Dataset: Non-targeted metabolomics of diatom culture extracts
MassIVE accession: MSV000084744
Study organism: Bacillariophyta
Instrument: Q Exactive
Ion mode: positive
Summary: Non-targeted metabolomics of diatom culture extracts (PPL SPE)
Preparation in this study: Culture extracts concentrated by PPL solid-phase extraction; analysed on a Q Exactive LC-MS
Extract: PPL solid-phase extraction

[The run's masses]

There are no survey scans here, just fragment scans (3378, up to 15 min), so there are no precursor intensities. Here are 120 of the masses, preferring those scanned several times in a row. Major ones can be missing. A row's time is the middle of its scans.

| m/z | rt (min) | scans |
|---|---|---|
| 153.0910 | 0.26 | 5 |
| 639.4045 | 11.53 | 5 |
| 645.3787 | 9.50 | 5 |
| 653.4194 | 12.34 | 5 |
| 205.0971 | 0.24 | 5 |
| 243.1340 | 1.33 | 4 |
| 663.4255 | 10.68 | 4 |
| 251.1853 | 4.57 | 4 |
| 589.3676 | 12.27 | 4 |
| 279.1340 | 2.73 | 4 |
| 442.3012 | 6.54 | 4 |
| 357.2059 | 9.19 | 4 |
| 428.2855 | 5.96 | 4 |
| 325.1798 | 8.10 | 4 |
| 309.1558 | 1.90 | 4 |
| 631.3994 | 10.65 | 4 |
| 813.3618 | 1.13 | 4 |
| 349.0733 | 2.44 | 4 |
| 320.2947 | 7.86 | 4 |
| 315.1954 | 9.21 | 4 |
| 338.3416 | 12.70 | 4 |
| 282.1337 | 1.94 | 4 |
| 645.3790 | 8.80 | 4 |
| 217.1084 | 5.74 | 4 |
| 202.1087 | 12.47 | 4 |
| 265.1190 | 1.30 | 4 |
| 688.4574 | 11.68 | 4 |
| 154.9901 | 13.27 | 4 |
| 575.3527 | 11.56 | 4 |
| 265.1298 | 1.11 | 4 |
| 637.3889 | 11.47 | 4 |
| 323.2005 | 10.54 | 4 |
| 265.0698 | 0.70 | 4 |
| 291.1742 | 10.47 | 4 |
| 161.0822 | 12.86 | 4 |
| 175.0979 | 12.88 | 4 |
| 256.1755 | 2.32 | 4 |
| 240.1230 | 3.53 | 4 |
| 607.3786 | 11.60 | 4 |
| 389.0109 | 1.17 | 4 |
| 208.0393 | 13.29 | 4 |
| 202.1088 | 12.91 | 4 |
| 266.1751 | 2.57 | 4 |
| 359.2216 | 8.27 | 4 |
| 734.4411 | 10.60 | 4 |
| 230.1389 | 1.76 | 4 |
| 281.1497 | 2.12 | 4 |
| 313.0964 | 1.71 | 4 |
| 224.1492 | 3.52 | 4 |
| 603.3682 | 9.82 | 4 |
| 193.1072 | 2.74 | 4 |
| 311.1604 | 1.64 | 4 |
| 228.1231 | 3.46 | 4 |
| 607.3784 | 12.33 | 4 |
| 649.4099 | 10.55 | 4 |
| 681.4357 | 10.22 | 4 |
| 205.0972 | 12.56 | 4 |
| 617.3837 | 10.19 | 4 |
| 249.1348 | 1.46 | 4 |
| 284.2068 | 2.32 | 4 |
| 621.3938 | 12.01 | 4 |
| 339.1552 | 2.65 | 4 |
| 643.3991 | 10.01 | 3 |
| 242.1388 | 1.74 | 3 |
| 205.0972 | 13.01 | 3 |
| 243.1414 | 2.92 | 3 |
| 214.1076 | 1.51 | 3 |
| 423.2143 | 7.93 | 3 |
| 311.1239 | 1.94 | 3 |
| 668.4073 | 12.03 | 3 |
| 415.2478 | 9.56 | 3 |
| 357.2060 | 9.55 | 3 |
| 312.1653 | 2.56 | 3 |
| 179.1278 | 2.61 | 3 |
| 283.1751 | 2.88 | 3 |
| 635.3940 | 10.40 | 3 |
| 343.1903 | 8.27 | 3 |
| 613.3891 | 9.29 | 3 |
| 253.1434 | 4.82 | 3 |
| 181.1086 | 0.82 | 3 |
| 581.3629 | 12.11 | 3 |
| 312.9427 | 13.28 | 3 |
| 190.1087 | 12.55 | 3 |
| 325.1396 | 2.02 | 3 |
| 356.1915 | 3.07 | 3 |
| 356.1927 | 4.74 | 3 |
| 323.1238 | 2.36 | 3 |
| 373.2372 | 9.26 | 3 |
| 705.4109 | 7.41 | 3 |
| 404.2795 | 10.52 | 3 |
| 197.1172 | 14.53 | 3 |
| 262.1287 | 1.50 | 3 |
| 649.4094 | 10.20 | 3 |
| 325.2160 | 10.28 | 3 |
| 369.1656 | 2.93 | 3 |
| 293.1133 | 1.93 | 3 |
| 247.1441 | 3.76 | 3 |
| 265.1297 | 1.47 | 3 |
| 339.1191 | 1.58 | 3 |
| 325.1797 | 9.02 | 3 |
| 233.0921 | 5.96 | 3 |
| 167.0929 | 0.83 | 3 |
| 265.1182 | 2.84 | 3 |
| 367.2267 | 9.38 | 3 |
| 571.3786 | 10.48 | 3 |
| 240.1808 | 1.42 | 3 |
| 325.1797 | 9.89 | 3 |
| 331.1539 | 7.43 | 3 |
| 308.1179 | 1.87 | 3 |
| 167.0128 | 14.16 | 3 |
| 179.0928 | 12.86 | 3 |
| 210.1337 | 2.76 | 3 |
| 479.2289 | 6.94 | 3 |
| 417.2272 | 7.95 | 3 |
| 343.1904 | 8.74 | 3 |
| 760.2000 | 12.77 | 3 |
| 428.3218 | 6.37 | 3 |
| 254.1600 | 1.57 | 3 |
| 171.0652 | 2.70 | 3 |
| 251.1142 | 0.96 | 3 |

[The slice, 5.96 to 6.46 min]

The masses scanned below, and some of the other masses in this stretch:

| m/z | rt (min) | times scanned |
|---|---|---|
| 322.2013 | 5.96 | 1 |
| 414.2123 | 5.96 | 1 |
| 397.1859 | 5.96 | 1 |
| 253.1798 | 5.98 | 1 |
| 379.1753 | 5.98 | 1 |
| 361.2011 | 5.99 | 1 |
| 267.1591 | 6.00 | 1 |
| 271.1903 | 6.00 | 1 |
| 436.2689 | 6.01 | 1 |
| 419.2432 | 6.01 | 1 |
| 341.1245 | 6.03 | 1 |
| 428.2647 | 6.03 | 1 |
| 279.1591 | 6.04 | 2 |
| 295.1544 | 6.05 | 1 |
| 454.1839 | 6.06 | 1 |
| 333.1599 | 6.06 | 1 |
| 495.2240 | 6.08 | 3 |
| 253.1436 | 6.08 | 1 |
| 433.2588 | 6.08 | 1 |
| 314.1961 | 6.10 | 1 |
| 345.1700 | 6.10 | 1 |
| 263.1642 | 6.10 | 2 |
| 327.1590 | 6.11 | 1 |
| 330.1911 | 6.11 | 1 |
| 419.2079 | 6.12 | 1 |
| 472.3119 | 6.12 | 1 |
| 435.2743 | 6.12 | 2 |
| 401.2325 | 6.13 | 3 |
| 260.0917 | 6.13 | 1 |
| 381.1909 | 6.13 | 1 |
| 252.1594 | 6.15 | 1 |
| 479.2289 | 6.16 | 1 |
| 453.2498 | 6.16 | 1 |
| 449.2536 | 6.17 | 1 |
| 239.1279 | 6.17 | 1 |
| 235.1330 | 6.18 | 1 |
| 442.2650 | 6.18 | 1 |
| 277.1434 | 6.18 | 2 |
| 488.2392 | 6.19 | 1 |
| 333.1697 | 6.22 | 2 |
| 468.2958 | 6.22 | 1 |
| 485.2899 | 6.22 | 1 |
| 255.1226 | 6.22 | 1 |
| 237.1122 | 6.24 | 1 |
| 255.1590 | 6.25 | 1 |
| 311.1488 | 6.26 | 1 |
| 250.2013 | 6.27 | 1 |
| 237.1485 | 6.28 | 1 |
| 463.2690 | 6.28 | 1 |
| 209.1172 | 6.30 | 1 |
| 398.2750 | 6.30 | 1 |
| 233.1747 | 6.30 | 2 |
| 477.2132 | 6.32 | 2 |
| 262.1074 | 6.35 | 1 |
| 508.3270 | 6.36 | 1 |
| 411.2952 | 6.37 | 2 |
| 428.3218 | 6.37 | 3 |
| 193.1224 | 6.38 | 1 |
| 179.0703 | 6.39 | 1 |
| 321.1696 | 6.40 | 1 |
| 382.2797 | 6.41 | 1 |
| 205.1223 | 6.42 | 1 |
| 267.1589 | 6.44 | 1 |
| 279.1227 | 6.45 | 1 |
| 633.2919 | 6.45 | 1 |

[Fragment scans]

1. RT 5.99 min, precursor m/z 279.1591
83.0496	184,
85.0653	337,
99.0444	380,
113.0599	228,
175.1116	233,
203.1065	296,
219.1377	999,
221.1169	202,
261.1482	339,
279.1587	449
Ion formula C16H23O4+; adduct and structure open.
Assigned peaks:
- 83.0496: C5H7O+
- 85.0653: C5H9O+
- 99.0444: C5H7O2+
- 113.0599: C6H9O2+
- 175.1116: C12H15O+
- 203.1065: C13H15O2+
- 219.1377: C14H19O2+
- 221.1169: C13H17O3+
- 261.1482: C16H21O3+
- 279.1587: C16H23O4+ precursor

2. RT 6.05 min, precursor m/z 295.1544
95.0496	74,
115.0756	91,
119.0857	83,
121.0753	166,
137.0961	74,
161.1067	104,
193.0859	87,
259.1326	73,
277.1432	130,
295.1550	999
Ion formula C16H23O5+; adduct and structure open.
Assigned peaks:
- 95.0496: C6H7O+
- 115.0756: C6H11O2+
- 119.0857: C9H11+
- 137.0961: C9H13O+
- 193.0859: C11H13O3+
- 259.1326: C16H19O3+
- 277.1432: C16H21O4+
- 295.1550: C16H23O5+ precursor

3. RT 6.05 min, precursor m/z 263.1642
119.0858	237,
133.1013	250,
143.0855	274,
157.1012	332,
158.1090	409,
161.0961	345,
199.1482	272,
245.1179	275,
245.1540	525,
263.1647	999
Ion formula C16H23O3+; adduct and structure open.
Assigned peaks:
- 119.0858: C9H11+
- 143.0855: C11H11+
- 157.1012: C12H13+
- 158.1090: C12H14+•
- 161.0961: C11H13O+
- 199.1482: C15H19+
- 245.1540: C16H21O2+
- 263.1647: C16H23O3+ precursor

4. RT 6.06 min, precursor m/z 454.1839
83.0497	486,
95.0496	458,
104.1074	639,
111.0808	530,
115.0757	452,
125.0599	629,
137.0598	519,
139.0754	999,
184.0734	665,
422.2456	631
Fragments with one fitting formula: 139.0754 C8H11O2+, 137.0598 C8H9O2+, 125.0599 C7H9O2+, 115.0757 C6H11O2+, 111.0808 C7H11O+, 104.1074 C5H14NO+, 95.0496 C6H7O+. Formula candidates: C23H29NNaO7+, score 0.19.

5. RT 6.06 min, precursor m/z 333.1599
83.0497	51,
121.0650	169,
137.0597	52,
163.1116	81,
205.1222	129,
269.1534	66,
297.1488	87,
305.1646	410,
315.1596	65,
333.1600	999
Losses from the precursor: CO to 305.1646. Formula candidates: C21H21N2O2+, score 0.67. Top candidate: [M+H]+ of C21H20N2O2. Under C21H21N2O2+: fragment formulas: 305.1646 C20H21N2O+, 205.1222 C13H17O2+, 163.1116 C11H15O+, 137.0597 C8H9O2+, 121.0650 C8H9O+, 83.0497 C5H7O+.

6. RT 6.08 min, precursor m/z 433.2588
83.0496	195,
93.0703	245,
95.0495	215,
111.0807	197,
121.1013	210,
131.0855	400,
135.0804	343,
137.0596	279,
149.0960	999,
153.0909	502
Ion formula C25H37O6+; adduct and structure open.
Assigned peaks:
- 83.0496: C5H7O+
- 93.0703: C7H9+
- 95.0495: C6H7O+
- 111.0807: C7H11O+
- 131.0855: C10H11+
- 137.0596: C8H9O2+
- 153.0909: C9H13O2+

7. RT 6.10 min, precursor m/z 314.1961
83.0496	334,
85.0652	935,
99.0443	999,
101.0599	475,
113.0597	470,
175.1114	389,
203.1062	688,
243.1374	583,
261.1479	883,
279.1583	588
Likely formula C16H24O5 ([M+NH4]+, ion C16H28NO5+).
Assigned peaks:
- 83.0496: C5H7O+
- 85.0652: C5H9O+
- 99.0443: C5H7O2+
- 101.0599: C5H9O2+
- 113.0597: C6H9O2+
- 203.1062: C13H15O2+
- 243.1374: C16H19O2+
- 261.1479: C16H21O3+

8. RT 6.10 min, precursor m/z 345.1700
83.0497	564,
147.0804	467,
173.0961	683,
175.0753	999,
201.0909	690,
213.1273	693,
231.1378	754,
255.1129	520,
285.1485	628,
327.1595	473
Ion formula C20H25O5+; adduct and structure open.
Assigned peaks:
- 83.0497: C5H7O+
- 147.0804: C10H11O+
- 173.0961: C12H13O+
- 175.0753: C11H11O2+
- 201.0909: C13H13O2+
- 213.1273: C15H17O+
- 231.1378: C15H19O2+
- 285.1485: C18H21O3+
- 327.1595: C20H23O4+

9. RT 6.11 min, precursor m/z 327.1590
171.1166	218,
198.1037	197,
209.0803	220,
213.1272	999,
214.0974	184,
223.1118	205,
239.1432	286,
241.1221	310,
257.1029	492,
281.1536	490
Ion formula C20H23O4+; adduct and structure open.
Assigned peaks:
- 171.1166: C13H15+
- 198.1037: C14H14O+•
- 209.0803: C11H13O4+
- 213.1272: C15H17O+
- 223.1118: C16H15O+
- 239.1432: C17H19O+
- 241.1221: C16H17O2+
- 281.1536: C19H21O2+

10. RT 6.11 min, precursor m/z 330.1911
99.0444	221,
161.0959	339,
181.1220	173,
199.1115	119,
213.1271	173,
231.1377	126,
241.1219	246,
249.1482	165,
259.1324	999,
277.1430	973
Likely formula C16H24O6 ([M+NH4]+, ion C16H28NO6+).
Assigned peaks:
- 99.0444: C5H7O2+
- 161.0959: C11H13O+
- 181.1220: C11H17O2+
- 199.1115: C14H15O+
- 213.1271: C15H17O+
- 231.1377: C15H19O2+
- 241.1219: C16H17O2+
- 249.1482: C15H21O3+
- 259.1324: C16H19O3+
- 277.1430: C16H21O4+

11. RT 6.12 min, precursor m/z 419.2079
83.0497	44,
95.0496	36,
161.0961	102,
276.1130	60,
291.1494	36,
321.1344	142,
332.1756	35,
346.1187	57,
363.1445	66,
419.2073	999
Best ion formula, uncertain: C24H27N4O3+.
Assigned peaks:
- 83.0497: C5H7O+
- 95.0496: C6H7O+
- 161.0961: C11H13O+
- 276.1130: C17H14N3O+
- 291.1494: C19H19N2O+
- 321.1344: C18H17N4O2+
- 332.1756: C21H22N3O+
- 346.1187: C20H16N3O3+
- 363.1445: C20H19N4O3+
- 419.2073: C24H27N4O3+ precursor

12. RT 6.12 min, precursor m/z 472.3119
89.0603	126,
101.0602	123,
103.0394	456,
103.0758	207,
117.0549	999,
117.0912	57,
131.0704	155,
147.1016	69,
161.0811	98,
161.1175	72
Likely formula C21H42O10 ([M+NH4]+, ion C21H46NO10+). Likely class: Carboxylic acids and derivatives.
Assigned peaks:
- 89.0603: C4H9O2+
- 101.0602: C5H9O2+
- 103.0394: C4H7O3+
- 103.0758: C5H11O2+
- 117.0549: C5H9O3+
- 117.0912: C6H13O2+
- 131.0704: C6H11O3+
- 147.1016: C7H15O3+
- 161.0811: C7H13O4+
- 161.1175: C8H17O3+
Ranked candidates for C21H42O10 [M+NH4]+:
- CCCCOCCOCCOCCOCCOCCOCCOCCOCC(=O)OC, p=0.35
- CCCCOCCOCCOCCOCCOCCOCCOCCOCCC(=O)O, p=0.03
- none of these, p=0.62

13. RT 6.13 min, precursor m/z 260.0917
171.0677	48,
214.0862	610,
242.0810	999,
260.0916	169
Likely formula C14H13NO4 ([M+H]+, ion C14H14NO4+).
Assigned peaks:
- 214.0862: C13H12NO2+
- 242.0810: C14H12NO3+
- 260.0916: C14H14NO4+ precursor

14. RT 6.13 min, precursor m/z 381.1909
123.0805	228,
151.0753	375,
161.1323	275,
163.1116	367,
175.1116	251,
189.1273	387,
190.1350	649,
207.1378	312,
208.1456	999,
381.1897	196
Likely formula C20H28O7 ([M+H]+, ion C20H29O7+).
Assigned peaks:
- 151.0753: C9H11O2+
- 161.1323: C12H17+
- 163.1116: C11H15O+
- 175.1116: C12H15O+
- 189.1273: C13H17O+
- 190.1350: C13H18O+•
- 207.1378: C13H19O2+
- 208.1456: C13H20O2+•
- 381.1897: C20H29O7+ precursor

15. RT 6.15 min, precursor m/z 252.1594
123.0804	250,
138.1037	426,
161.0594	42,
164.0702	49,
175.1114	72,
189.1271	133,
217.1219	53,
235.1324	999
Ion formula C14H22NO3+; adduct and structure open.
Assigned peaks:
- 164.0702: C9H10NO2+
- 175.1114: C12H15O+
- 189.1271: C13H17O+
- 217.1219: C14H17O2+
- 235.1324: C14H19O3+

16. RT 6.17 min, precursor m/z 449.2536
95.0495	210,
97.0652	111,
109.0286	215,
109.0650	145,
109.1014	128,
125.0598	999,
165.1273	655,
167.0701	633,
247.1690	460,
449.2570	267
Ion formula C25H37O7+; adduct and structure open.
Assigned peaks:
- 95.0495: C6H7O+
- 97.0652: C6H9O+
- 109.0286: C6H5O2+
- 109.0650: C7H9O+
- 109.1014: C8H13+
- 125.0598: C7H9O2+
- 165.1273: C11H17O+
- 167.0701: C9H11O3+
- 247.1690: C16H23O2+
- 449.2570: C25H37O7+ precursor

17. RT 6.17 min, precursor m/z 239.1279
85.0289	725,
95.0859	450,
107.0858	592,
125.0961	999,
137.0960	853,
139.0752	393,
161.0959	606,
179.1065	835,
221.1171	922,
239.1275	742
Likely formula C13H18O4 ([M+H]+, ion C13H19O4+).
Assigned peaks:
- 85.0289: C4H5O2+
- 95.0859: C7H11+
- 107.0858: C8H11+
- 125.0961: C8H13O+
- 137.0960: C9H13O+
- 139.0752: C8H11O2+
- 161.0959: C11H13O+
- 179.1065: C11H15O2+
- 221.1171: C13H17O3+
- 239.1275: C13H19O4+ precursor

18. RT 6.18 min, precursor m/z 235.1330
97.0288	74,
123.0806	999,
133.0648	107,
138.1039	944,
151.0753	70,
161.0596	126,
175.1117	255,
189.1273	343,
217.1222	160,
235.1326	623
Ion formula C14H19O3+; adduct and structure open.
Assigned peaks:
- 97.0288: C5H5O2+
- 133.0648: C9H9O+
- 151.0753: C9H11O2+
- 161.0596: C10H9O2+
- 175.1117: C12H15O+
- 189.1273: C13H17O+
- 217.1222: C14H17O2+
- 235.1326: C14H19O3+ precursor

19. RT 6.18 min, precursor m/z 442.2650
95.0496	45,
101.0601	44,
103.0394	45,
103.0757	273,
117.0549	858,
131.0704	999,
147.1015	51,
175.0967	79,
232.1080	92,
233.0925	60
Likely formula C19H36O10 ([M+NH4]+, ion C19H40NO10+). Likely class: Carboxylic acids and derivatives.
Assigned peaks:
- 95.0496: C6H7O+
- 101.0601: C5H9O2+
- 103.0394: C4H7O3+
- 103.0757: C5H11O2+
- 117.0549: C5H9O3+
- 131.0704: C6H11O3+
- 147.1015: C7H15O3+
- 175.0967: C8H15O4+

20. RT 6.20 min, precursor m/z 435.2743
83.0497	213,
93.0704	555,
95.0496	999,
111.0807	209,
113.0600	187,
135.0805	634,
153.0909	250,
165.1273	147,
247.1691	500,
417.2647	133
Ion formula C25H39O6+; adduct and structure open.
Assigned peaks:
- 83.0497: C5H7O+
- 93.0704: C7H9+
- 95.0496: C6H7O+
- 111.0807: C7H11O+
- 113.0600: C6H9O2+
- 153.0909: C9H13O2+
- 165.1273: C11H17O+
- 247.1691: C16H23O2+
- 417.2647: C25H37O5+

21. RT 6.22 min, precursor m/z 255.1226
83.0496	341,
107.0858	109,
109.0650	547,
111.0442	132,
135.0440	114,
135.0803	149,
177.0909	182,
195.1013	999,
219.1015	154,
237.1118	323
Likely formula C13H18O5 ([M+H]+, ion C13H19O5+).
Assigned peaks:
- 83.0496: C5H7O+
- 107.0858: C8H11+
- 109.0650: C7H9O+
- 111.0442: C6H7O2+
- 135.0440: C8H7O2+
- 177.0909: C11H13O2+
- 195.1013: C11H15O3+
- 219.1015: C13H15O3+
- 237.1118: C13H17O4+

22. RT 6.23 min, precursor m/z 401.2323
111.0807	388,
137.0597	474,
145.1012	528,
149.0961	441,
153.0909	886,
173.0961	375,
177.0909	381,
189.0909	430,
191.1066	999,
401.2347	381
Ion formula C24H33O5+; adduct and structure open.
Assigned peaks:
- 111.0807: C7H11O+
- 137.0597: C8H9O2+
- 153.0909: C9H13O2+
- 173.0961: C12H13O+
- 177.0909: C11H13O2+
- 189.0909: C12H13O2+
- 191.1066: C12H15O2+
- 401.2347: C24H33O5+ precursor

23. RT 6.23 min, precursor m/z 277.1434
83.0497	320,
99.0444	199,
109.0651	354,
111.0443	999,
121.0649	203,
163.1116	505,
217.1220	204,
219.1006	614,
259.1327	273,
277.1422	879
Elutes with scan 10, and the two masses fit one molecule, C16H24O6, as [M+NH4]+ there and [M+H-2H2O]+ here. The ion is then C16H21O4+.
Assigned peaks:
- 83.0497: C5H7O+
- 99.0444: C5H7O2+
- 109.0651: C7H9O+
- 111.0443: C6H7O2+
- 121.0649: C8H9O+
- 163.1116: C11H15O+
- 217.1220: C14H17O2+
- 259.1327: C16H19O3+
- 277.1422: C16H21O4+ precursor

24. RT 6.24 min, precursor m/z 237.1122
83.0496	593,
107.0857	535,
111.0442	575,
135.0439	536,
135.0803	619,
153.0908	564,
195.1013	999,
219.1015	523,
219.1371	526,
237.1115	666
Comes out with scan 21, and the two masses fit one molecule, C13H18O5, as [M+H]+ there and [M+H-H2O]+ here. So this ion is probably C13H17O4+.
Assigned peaks:
- 83.0496: C5H7O+
- 107.0857: C8H11+
- 111.0442: C6H7O2+
- 135.0439: C8H7O2+
- 153.0908: C9H13O2+
- 195.1013: C11H15O3+
- 219.1015: C13H15O3+
- 237.1115: C13H17O4+ precursor

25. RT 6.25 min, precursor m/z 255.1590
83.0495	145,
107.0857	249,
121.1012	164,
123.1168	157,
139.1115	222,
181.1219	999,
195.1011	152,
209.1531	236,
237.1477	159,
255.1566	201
Likely formula C14H22O4 ([M+H]+, ion C14H23O4+).
Assigned peaks:
- 83.0495: C5H7O+
- 107.0857: C8H11+
- 123.1168: C9H15+
- 139.1115: C9H15O+
- 181.1219: C11H17O2+
- 195.1011: C11H15O3+
- 209.1531: C13H21O2+
- 255.1566: C14H23O4+ precursor

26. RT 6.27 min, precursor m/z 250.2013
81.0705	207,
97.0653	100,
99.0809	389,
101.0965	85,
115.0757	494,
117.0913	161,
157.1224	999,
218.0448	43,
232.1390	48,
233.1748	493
Likely formula C12H24O4 ([M+NH4]+, ion C12H28NO4+).
Assigned peaks:
- 81.0705: C6H9+
- 97.0653: C6H9O+
- 99.0809: C6H11O+
- 101.0965: C6H13O+
- 115.0757: C6H11O2+
- 117.0913: C6H13O2+
- 157.1224: C9H17O2+
- 233.1748: C12H25O4+

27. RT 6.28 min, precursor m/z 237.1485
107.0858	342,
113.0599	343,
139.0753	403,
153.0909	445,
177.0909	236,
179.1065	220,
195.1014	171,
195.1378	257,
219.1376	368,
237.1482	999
Comes out with scan 25, and together they fit one molecule, C14H22O4, as [M+H]+ there and [M+H-H2O]+ here. That would make the ion C14H21O3+.
Assigned peaks:
- 107.0858: C8H11+
- 113.0599: C6H9O2+
- 139.0753: C8H11O2+
- 153.0909: C9H13O2+
- 177.0909: C11H13O2+
- 179.1065: C11H15O2+
- 195.1014: C11H15O3+
- 195.1378: C12H19O2+
- 219.1376: C14H19O2+
- 237.1482: C14H21O3+ precursor

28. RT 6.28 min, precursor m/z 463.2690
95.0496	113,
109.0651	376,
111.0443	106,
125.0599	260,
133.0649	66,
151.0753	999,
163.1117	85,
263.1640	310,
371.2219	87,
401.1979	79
Ion formula C26H39O7+; adduct and structure open.
Assigned peaks:
- 95.0496: C6H7O+
- 109.0651: C7H9O+
- 111.0443: C6H7O2+
- 125.0599: C7H9O2+
- 133.0649: C9H9O+
- 151.0753: C9H11O2+
- 163.1117: C11H15O+
- 263.1640: C16H23O3+
- 371.2219: C23H31O4+

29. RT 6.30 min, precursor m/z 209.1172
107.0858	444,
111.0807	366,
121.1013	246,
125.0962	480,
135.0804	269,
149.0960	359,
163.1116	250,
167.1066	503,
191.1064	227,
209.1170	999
Ion formula C12H17O3+; adduct and structure open.
Assigned peaks:
- 107.0858: C8H11+
- 111.0807: C7H11O+
- 125.0962: C8H13O+
- 163.1116: C11H15O+
- 167.1066: C10H15O2+
- 191.1064: C12H15O2+
- 209.1170: C12H17O3+ precursor

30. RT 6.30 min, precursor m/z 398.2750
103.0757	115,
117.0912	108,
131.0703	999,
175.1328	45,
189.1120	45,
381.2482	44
Likely formula C18H36O8 ([M+NH4]+, ion C18H40NO8+). Likely class: Organooxygen compounds.
Assigned peaks:
- 103.0757: C5H11O2+
- 117.0912: C6H13O2+
- 131.0703: C6H11O3+
- 175.1328: C9H19O3+
- 189.1120: C9H17O4+
- 381.2482: C18H37O8+
Ranked candidates for C18H36O8 [M+NH4]+:
- CC(O)COC(C)COC(C)COC(C)COC(C)COC(C)C(=O)O (in silico), p=0.14
- CC(O)COC(C)COC(C)COC(C)C(=O)OC(C)COC(C)CO, p=0.05
- none of these, p=0.81

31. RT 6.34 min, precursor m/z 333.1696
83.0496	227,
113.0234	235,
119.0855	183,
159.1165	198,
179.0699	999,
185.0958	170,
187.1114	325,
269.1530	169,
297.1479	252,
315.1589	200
Ion formula C19H25O5+; adduct and structure open.
Assigned peaks:
- 83.0496: C5H7O+
- 113.0234: C5H5O3+
- 119.0855: C9H11+
- 159.1165: C12H15+
- 179.0699: C10H11O3+
- 185.0958: C13H13O+
- 187.1114: C13H15O+
- 269.1530: C18H21O2+
- 297.1479: C19H21O3+
- 315.1589: C19H23O4+

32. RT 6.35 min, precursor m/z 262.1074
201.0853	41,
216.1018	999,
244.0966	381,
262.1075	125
Likely formula C14H15NO4 ([M+H]+, ion C14H16NO4+).
Assigned peaks:
- 216.1018: C13H14NO2+
- 244.0966: C14H14NO3+
- 262.1075: C14H16NO4+ precursor
Ranked candidates for C14H15NO4 [M+H]+:
- 2-[7-(dimethylamino)-4-methyl-2-oxochromen-3-yl]acetic acid, Cc1c(CC(=O)O)c(=O)oc2cc(N(C)C)ccc12, p=0.29
- 2-(7-methoxy-1,4-dimethyl-2-oxoquinolin-3-yl)acetic acid, COc1ccc2c(C)c(CC(=O)O)c(=O)n(C)c2c1, p=0.06
- 2-(6-methoxy-1,4-dimethyl-2-oxoquinolin-3-yl)acetic acid, COc1ccc2c(c1)c(C)c(CC(=O)O)c(=O)n2C, p=0.04
- none of these, p=0.61

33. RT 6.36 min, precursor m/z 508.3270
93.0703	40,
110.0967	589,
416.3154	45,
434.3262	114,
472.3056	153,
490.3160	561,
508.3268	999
Ion formula C28H46NO7+; adduct and structure open.
Assigned peaks:
- 93.0703: C7H9+
- 110.0967: C7H12N+
- 416.3154: C26H42NO3+
- 434.3262: C26H44NO4+
- 472.3056: C28H42NO5+
- 490.3160: C28H44NO6+
- 508.3268: C28H46NO7+ precursor

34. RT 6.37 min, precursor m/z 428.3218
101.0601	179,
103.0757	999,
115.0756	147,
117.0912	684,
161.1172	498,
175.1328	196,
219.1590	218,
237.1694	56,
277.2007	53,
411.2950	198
Likely formula C20H42O8 ([M+NH4]+, ion C20H46NO8+). Likely class: Glycerolipids.
Assigned peaks:
- 101.0601: C5H9O2+
- 103.0757: C5H11O2+
- 115.0756: C6H11O2+
- 117.0912: C6H13O2+
- 161.1172: C8H17O3+
- 175.1328: C9H19O3+
- 219.1590: C11H23O4+
- 237.1694: C11H25O5+
- 411.2950: C20H43O8+

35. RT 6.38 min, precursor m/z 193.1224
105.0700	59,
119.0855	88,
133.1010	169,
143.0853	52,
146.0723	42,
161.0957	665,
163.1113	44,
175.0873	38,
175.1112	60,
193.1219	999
Ion formula C12H17O2+; adduct and structure open.
Assigned peaks:
- 105.0700: C8H9+
- 119.0855: C9H11+
- 143.0853: C11H11+
- 161.0957: C11H13O+
- 163.1113: C11H15O+
- 175.1112: C12H15O+
- 193.1219: C12H17O2+ precursor

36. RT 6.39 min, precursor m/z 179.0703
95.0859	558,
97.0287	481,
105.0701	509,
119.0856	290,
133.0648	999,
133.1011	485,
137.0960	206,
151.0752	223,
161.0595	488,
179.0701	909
Ion formula C10H11O3+; adduct and structure open.
Assigned peaks:
- 95.0859: C7H11+
- 97.0287: C5H5O2+
- 105.0701: C8H9+
- 133.0648: C9H9O+
- 151.0752: C9H11O2+
- 161.0595: C10H9O2+
- 179.0701: C10H11O3+ precursor

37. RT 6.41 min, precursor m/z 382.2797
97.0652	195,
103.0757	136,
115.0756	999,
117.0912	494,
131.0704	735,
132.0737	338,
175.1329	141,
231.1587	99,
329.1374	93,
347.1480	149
Likely formula C18H36O7 ([M+NH4]+, ion C18H40NO7+).
Assigned peaks:
- 97.0652: C6H9O+
- 103.0757: C5H11O2+
- 115.0756: C6H11O2+
- 117.0912: C6H13O2+
- 131.0704: C6H11O3+
- 175.1329: C9H19O3+

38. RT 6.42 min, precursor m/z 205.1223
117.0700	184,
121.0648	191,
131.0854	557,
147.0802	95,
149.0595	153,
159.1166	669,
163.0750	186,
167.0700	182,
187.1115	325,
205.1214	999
Ion formula C13H17O2+; adduct and structure open.
Assigned peaks:
- 117.0700: C9H9+
- 121.0648: C8H9O+
- 131.0854: C10H11+
- 147.0802: C10H11O+
- 149.0595: C9H9O2+
- 159.1166: C12H15+
- 163.0750: C10H11O2+
- 187.1115: C13H15O+
- 205.1214: C13H17O2+ precursor

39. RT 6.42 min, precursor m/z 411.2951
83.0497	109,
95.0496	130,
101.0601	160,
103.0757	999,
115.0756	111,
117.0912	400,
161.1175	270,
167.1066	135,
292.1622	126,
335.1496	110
Elutes with scan 34, and the two masses fit one molecule, C20H42O8, as [M+NH4]+ there and [M+H]+ here. That would make the ion C20H43O8+.
Assigned peaks:
- 83.0497: C5H7O+
- 95.0496: C6H7O+
- 101.0601: C5H9O2+
- 103.0757: C5H11O2+
- 115.0756: C6H11O2+
- 117.0912: C6H13O2+
- 161.1175: C8H17O3+
- 167.1066: C10H15O2+

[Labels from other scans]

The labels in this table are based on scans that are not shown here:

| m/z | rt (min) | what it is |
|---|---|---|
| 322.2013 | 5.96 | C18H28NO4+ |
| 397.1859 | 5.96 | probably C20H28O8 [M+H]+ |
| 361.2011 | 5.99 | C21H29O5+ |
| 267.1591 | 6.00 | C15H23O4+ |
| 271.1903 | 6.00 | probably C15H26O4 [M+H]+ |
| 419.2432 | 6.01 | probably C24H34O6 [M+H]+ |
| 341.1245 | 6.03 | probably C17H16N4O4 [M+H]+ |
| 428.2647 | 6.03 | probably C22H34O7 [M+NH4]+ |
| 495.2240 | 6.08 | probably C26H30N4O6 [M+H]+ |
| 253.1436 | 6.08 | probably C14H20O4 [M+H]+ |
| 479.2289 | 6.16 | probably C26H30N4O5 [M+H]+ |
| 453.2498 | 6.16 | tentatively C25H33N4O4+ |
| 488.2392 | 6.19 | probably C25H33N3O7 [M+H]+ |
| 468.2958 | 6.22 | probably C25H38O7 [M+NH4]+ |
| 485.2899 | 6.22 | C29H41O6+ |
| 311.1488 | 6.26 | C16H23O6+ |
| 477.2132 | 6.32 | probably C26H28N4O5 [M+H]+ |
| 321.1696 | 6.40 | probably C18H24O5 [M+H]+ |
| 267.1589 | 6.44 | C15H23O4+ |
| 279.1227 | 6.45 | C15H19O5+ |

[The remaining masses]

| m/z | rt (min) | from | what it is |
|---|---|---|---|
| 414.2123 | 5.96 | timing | probably [M+NH4]+ of the molecule that gives 397.1859 (C20H28O8) |
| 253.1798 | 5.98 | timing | probably [M+H-H2O]+ of the molecule that gives 271.1903 (C15H26O4) |
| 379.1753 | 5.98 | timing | probably [M+H-H2O]+ of the molecule that gives 397.1859 (C20H28O8) |
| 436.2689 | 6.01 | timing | probably [M+NH4]+ of the molecule that gives 419.2432 (C24H34O6) |
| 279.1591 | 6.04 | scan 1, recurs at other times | C16H23O4+ (perhaps background, or a peak's tail) |
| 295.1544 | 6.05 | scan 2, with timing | probably [M+H-H2O]+ of the molecule that gives 330.1911 (C16H24O6) |
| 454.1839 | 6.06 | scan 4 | unknown |
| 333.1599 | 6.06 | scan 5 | unknown |
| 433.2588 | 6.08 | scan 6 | C25H37O6+ |
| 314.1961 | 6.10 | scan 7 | probably C16H24O5 [M+NH4]+ |
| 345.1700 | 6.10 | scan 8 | C20H25O5+ |
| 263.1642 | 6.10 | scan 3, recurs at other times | C16H23O3+ (perhaps background, or a peak's tail) |
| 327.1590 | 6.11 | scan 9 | C20H23O4+ |
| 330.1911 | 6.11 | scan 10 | probably C16H24O6 [M+NH4]+ |
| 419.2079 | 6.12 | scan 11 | tentatively C24H27N4O3+ |
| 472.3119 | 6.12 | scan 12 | probably C21H42O10 [M+NH4]+ |
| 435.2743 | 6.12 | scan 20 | C25H39O6+ |
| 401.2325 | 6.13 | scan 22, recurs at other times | C24H33O5+ (perhaps background, or a peak's tail) |
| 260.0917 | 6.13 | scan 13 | probably C14H13NO4 [M+H]+ |
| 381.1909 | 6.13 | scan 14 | probably C20H28O7 [M+H]+ |
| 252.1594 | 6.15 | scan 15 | C14H22NO3+ |
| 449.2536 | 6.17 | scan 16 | C25H37O7+ |
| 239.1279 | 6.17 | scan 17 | probably C13H18O4 [M+H]+ |
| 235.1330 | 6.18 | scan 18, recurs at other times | C14H19O3+ (perhaps background, or a peak's tail) |
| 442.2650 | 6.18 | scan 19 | probably C19H36O10 [M+NH4]+ |
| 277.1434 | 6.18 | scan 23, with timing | probably [M+H-2H2O]+ of the molecule that gives 330.1911 (C16H24O6) |
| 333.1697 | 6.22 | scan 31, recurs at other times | C19H25O5+ (perhaps background, or a peak's tail) |
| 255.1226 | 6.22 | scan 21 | probably C13H18O5 [M+H]+ |
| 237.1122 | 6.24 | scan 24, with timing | probably [M+H-H2O]+ of the molecule that gives 255.1226 (C13H18O5) |
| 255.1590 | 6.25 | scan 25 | probably C14H22O4 [M+H]+ |
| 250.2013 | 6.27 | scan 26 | probably C12H24O4 [M+NH4]+ |
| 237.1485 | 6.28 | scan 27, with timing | probably [M+H-H2O]+ of the molecule that gives 255.1590 (C14H22O4) |
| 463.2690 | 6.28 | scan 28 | C26H39O7+ |
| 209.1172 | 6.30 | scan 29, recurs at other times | C12H17O3+ (perhaps background, or a peak's tail) |
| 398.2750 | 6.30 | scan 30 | probably C18H36O8 [M+NH4]+ |
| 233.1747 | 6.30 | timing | probably [M+H]+ of the molecule that gives 250.2013 (C12H24O4) |
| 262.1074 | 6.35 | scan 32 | probably C14H15NO4 [M+H]+ |
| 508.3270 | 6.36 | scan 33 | C28H46NO7+ |
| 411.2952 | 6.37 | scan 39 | probably C20H42O8 [M+H]+ |
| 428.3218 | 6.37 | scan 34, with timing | probably [M+NH4]+ of the molecule that gives 411.2952 (C20H42O8) |
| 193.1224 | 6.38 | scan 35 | C12H17O2+ |
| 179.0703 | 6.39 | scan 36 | C10H11O3+ |
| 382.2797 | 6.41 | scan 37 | probably C18H36O7 [M+NH4]+ |
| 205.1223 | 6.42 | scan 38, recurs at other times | C13H17O2+ (perhaps background, or a peak's tail) |
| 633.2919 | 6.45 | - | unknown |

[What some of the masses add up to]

- At 5.96 min, 3 masses probably come from one molecule, C20H28O8: 397.1859 [M+H]+, 414.2123 [M+NH4]+ and 379.1753 [M+H-H2O]+.
- At 6.00 min, 2 masses probably come from one molecule, C15H26O4: 271.1903 [M+H]+ and 253.1798 [M+H-H2O]+.
- At 6.01 min, 2 masses probably come from one molecule, C24H34O6: 419.2432 [M+H]+ and 436.2689 [M+NH4]+.
- At 6.11 min, 3 masses probably come from one molecule, C16H24O6: 330.1911 [M+NH4]+, 295.1544 [M+H-H2O]+ and 277.1434 [M+H-2H2O]+.
- At 6.22 min, 2 masses probably come from one molecule, C13H18O5: 255.1226 [M+H]+ and 237.1122 [M+H-H2O]+.
- At 6.25 min, 2 masses probably come from one molecule, C14H22O4: 255.1590 [M+H]+ and 237.1485 [M+H-H2O]+.
- At 6.27 min, 2 masses probably come from one molecule, C12H24O4: 250.2013 [M+NH4]+ and 233.1747 [M+H]+.
- At 6.37 min, 2 masses probably come from one molecule, C20H42O8: 411.2952 [M+H]+ and 428.3218 [M+NH4]+.